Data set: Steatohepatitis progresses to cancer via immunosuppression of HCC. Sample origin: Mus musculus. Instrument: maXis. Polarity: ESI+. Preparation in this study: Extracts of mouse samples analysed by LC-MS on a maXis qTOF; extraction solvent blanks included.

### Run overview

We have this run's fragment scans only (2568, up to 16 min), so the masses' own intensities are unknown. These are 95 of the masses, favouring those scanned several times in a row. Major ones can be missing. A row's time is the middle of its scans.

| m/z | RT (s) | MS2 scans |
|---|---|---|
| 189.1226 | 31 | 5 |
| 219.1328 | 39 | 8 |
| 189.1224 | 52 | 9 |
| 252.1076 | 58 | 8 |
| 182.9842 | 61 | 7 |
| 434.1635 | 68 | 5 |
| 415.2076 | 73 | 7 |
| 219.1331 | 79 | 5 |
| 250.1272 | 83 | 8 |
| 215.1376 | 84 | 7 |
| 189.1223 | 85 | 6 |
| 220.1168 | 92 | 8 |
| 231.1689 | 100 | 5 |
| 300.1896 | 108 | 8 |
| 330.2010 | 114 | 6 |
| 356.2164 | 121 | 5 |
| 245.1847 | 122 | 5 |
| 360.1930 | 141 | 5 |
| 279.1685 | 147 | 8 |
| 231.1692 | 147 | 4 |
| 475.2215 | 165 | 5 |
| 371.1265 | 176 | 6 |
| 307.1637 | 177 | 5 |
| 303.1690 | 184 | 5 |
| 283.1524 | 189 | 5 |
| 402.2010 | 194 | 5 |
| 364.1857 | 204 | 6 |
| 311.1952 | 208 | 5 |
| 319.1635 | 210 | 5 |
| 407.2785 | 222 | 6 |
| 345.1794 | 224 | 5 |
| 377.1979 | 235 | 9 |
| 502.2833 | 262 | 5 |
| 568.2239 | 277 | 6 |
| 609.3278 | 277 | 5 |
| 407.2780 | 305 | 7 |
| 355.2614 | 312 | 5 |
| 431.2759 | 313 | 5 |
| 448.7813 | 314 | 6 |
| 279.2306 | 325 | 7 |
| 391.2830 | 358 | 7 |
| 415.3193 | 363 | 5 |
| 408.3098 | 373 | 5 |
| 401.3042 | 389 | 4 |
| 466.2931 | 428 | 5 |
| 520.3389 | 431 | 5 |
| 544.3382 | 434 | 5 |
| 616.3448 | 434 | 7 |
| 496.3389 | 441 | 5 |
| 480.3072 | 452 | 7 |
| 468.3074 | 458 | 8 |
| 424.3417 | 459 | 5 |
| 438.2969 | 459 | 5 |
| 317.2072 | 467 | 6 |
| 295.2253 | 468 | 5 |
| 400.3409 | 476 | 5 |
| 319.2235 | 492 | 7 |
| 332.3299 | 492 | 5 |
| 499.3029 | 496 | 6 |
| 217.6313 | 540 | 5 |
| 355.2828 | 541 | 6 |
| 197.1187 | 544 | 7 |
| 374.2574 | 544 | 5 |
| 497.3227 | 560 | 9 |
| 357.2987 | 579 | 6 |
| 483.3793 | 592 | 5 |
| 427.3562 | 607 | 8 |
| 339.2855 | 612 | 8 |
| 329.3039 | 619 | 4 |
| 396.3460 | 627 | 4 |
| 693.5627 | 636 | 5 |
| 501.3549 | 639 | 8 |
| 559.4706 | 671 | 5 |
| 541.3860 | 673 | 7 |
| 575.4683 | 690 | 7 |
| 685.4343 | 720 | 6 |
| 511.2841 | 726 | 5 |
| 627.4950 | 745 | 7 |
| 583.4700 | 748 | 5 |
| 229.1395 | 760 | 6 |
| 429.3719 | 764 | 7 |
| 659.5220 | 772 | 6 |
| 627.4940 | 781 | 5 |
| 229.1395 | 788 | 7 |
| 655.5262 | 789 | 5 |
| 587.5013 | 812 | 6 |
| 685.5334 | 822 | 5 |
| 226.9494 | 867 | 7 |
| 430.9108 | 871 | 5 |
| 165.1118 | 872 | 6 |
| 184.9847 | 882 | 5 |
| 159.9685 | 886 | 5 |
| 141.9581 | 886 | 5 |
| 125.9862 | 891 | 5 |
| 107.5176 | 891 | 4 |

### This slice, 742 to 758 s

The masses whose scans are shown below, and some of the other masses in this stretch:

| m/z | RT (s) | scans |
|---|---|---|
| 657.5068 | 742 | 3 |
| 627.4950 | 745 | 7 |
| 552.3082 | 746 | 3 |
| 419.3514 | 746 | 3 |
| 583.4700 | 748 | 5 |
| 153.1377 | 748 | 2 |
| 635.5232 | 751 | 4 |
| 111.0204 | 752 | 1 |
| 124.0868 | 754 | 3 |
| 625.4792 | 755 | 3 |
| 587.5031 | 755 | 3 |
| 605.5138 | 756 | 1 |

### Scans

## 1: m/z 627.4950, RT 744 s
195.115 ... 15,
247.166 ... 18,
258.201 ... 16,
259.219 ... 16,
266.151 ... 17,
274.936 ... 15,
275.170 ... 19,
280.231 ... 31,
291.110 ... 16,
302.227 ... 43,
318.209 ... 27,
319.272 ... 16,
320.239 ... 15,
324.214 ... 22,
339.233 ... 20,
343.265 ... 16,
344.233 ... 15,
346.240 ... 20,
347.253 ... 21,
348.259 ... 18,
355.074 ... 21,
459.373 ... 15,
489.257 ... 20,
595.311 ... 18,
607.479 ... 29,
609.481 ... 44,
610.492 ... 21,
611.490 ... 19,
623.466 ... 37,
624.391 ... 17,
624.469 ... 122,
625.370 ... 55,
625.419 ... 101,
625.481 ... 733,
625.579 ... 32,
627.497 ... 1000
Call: Best ion formula, uncertain: C40H67O5+.

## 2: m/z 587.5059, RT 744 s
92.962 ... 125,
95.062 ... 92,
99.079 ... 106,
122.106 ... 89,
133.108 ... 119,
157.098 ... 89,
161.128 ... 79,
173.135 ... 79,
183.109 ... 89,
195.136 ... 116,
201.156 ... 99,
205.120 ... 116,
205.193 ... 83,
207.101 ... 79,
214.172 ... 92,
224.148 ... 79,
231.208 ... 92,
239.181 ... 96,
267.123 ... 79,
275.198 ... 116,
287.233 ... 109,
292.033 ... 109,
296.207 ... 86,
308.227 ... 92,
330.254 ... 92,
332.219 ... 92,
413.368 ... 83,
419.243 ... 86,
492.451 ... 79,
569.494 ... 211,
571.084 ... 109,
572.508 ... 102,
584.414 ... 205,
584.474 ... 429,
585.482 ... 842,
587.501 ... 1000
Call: The ion is C38H67O4+. A better scan would help confirm this.

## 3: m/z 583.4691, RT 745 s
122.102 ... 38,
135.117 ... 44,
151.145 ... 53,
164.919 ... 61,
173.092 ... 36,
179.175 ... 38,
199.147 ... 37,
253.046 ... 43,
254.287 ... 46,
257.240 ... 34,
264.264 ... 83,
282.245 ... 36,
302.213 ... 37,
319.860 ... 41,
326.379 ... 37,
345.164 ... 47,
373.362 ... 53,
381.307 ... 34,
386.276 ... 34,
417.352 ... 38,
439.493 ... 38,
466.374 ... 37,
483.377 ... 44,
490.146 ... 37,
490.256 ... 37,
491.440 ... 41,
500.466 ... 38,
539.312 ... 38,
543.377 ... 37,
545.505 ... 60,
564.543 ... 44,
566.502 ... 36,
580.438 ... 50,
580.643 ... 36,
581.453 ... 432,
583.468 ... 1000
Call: Best ion formula, uncertain: C38H63O4+.

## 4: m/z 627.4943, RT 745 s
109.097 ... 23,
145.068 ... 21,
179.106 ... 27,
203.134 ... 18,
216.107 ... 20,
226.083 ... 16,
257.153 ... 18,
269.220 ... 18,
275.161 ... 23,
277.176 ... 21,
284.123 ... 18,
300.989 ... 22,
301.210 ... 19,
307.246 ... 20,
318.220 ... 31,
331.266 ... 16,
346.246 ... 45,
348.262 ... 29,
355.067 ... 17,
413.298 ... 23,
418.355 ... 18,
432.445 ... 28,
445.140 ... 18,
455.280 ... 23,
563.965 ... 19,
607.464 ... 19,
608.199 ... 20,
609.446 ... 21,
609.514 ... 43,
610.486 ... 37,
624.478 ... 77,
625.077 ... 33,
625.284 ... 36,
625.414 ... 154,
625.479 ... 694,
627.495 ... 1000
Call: Best ion formula, uncertain: C38H68NaO5+. Another ion of the same compound would help confirm this.

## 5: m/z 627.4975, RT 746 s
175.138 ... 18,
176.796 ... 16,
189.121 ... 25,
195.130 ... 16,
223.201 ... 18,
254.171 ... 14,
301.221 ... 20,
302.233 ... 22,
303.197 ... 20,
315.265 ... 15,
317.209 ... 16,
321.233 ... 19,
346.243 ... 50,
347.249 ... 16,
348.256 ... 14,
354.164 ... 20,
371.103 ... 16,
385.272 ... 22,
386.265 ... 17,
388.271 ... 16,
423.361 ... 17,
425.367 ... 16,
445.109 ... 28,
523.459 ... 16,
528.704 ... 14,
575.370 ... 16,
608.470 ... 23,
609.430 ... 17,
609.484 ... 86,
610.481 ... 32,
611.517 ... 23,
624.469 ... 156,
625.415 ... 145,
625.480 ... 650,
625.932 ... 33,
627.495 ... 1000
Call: Best ion formula, uncertain: C38H68NaO5+. Another ion of the same compound would help confirm this.

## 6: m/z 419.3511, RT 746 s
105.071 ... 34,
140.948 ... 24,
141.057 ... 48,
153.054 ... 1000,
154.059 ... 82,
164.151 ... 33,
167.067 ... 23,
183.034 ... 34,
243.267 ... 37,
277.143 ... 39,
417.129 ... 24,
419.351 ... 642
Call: Best ion formula, uncertain: C27H47O3+. A better scan would help confirm this. Confidence 0.80.
Fragment ions:
  153.054 C8H9O3+
  419.351 precursor

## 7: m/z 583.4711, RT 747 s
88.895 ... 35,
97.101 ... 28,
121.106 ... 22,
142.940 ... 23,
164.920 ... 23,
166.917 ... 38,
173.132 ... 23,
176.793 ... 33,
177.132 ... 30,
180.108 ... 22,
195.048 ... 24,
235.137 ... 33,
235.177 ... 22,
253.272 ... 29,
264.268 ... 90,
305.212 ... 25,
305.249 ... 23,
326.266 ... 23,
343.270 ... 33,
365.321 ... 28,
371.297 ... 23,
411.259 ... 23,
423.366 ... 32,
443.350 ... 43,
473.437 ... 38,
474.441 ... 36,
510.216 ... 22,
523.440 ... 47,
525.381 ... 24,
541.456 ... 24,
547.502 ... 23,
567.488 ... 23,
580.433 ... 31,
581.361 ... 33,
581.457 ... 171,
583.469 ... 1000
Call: Low-mass fragments fit 173.132 C13H17+, 97.101 C7H13+.

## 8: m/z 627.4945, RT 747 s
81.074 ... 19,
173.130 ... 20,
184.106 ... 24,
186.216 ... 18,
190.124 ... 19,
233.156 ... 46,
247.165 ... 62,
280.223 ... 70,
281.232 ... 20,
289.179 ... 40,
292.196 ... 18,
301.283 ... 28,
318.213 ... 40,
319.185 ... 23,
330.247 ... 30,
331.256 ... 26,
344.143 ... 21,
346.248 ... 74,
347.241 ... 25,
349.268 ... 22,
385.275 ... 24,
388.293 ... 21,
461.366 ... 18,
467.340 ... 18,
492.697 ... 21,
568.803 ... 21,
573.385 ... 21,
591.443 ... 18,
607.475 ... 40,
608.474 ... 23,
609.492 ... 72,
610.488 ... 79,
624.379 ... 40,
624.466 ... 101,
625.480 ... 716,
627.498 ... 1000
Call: Best ion formula, uncertain: C38H68NaO5+. Another ion of the same compound would help confirm this.

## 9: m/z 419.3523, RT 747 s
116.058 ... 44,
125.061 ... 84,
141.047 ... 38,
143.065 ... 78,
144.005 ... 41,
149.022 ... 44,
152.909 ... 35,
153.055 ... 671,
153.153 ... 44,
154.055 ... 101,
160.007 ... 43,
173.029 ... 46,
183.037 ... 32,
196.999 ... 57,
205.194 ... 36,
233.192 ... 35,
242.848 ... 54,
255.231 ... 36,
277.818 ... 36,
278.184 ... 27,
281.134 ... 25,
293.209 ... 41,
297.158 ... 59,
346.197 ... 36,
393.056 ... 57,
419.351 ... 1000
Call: Best ion formula, uncertain: C27H47O3+. A better scan would help confirm this. Confidence 0.78.
Fragment ions:
  125.061 C7H9O2+
  153.055 C8H9O3+
  205.194 C15H25+
  255.231 C16H31O2+
  293.209 C18H29O3+
  419.351 precursor

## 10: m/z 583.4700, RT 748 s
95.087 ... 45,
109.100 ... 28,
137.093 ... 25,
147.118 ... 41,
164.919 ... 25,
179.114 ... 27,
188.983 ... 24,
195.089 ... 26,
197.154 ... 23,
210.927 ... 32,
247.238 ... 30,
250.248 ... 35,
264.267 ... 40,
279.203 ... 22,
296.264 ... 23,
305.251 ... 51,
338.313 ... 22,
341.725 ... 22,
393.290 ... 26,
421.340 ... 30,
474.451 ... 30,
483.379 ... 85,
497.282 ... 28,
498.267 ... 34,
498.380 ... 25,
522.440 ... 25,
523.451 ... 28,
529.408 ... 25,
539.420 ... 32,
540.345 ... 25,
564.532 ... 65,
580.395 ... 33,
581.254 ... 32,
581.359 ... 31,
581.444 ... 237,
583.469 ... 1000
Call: Losses from the precursor: C2H4O2 to 523.451. Low-mass fragments fit 109.100 C8H13+.

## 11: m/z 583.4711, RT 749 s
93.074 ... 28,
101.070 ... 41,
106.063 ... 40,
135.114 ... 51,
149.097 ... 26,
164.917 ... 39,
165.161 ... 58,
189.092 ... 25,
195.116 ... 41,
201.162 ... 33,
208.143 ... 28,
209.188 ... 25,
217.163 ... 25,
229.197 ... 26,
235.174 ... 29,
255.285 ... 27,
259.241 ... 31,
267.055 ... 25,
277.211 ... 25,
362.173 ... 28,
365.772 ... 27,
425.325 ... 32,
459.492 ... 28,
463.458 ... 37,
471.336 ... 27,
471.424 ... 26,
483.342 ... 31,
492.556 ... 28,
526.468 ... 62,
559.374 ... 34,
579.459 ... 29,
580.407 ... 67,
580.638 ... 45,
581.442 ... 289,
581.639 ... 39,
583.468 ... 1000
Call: Low-mass fragments fit 149.097 C10H13O+, 101.070 C4H9N2O+.

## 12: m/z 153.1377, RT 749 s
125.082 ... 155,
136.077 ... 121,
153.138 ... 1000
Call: Best ion formula, uncertain: C9H17N2+. A better scan would help confirm this.

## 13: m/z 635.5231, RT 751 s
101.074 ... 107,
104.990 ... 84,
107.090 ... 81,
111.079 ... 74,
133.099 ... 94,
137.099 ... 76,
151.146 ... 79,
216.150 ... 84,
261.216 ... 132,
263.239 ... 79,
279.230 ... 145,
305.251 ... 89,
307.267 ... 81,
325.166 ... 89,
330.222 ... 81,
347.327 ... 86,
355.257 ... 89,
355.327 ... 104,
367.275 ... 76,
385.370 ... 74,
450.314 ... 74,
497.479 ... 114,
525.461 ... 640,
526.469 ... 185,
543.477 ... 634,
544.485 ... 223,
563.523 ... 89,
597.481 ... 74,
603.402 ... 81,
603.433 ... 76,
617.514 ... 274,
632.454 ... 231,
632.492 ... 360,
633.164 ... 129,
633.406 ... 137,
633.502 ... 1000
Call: The ion is C39H71O6+. A better scan would help confirm this.

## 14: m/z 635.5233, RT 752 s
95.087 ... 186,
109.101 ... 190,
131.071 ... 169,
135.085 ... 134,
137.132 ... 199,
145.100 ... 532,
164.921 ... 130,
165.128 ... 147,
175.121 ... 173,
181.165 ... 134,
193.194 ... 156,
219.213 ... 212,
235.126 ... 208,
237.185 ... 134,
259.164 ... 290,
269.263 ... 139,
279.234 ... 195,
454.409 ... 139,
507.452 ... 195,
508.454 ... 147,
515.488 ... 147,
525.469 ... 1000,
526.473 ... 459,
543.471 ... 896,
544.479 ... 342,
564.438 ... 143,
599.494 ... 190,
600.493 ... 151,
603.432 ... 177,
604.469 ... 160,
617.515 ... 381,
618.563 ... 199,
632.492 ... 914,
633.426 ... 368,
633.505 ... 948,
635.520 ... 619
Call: Best ion formula, uncertain: C39H71O6+.

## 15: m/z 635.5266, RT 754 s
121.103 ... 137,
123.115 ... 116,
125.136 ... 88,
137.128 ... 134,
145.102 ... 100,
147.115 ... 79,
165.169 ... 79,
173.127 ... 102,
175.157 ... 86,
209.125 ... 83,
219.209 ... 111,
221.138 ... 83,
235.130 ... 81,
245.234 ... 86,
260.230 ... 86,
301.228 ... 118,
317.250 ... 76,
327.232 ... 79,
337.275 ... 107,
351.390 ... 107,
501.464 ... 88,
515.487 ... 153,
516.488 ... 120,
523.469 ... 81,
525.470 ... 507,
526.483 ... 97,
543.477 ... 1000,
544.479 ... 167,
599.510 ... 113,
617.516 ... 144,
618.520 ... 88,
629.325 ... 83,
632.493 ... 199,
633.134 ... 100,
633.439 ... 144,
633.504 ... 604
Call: The ion is C39H71O6+. A better scan would help confirm this.

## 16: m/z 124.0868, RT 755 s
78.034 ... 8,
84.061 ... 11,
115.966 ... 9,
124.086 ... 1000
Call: The ion is C6H10N3+. A better scan would help confirm this.

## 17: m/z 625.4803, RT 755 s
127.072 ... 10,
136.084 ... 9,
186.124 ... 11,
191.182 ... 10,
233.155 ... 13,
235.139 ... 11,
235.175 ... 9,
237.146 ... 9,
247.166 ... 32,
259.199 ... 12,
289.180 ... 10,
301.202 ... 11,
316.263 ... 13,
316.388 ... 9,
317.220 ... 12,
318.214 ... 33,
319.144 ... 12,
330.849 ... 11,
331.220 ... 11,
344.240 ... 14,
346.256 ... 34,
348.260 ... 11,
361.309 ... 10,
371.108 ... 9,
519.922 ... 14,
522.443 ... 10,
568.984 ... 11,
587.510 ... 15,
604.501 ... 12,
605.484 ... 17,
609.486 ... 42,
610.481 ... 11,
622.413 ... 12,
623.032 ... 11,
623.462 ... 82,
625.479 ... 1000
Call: Best ion formula, uncertain: C40H65O5+. A better scan would help confirm this.

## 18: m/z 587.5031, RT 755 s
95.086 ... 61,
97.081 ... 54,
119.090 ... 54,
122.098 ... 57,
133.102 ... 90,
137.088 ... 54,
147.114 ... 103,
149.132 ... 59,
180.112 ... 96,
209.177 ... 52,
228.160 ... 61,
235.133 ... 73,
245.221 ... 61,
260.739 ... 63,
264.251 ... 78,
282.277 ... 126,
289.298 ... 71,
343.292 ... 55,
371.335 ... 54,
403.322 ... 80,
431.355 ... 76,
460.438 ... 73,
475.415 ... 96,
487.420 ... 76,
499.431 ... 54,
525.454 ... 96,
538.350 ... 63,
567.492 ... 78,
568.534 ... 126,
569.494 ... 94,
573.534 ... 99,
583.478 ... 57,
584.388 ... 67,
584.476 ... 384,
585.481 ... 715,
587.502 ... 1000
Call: Best ion formula, uncertain: C38H67O4+.

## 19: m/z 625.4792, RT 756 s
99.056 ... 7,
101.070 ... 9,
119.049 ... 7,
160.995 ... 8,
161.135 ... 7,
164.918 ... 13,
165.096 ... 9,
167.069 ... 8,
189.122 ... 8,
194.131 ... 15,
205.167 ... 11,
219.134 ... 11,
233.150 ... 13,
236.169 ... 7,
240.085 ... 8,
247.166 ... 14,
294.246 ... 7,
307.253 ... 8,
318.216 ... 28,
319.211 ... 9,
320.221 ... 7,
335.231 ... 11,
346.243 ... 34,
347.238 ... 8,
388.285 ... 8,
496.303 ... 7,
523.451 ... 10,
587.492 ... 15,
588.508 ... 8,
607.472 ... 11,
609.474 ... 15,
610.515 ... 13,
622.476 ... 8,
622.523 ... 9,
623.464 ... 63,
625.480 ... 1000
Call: Best ion formula, uncertain: C40H65O5+. A better scan would help confirm this.

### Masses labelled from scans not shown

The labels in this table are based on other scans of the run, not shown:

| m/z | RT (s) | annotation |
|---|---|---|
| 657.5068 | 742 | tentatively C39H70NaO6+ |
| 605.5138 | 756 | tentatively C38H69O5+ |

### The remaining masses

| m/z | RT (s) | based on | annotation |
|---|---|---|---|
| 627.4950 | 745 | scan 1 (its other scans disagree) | tentatively C40H67O5+ |
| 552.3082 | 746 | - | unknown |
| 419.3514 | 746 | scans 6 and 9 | tentatively C27H47O3+ |
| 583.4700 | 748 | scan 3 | tentatively C38H63O4+ |
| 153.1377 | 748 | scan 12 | tentatively C9H17N2+ |
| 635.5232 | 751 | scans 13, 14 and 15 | probably C39H71O6+ |
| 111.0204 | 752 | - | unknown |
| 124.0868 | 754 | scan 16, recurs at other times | probably C6H10N3+ (perhaps background, or a peak's tail) |
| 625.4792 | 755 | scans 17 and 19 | tentatively C40H65O5+ |
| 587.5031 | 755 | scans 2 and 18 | probably C38H67O4+ |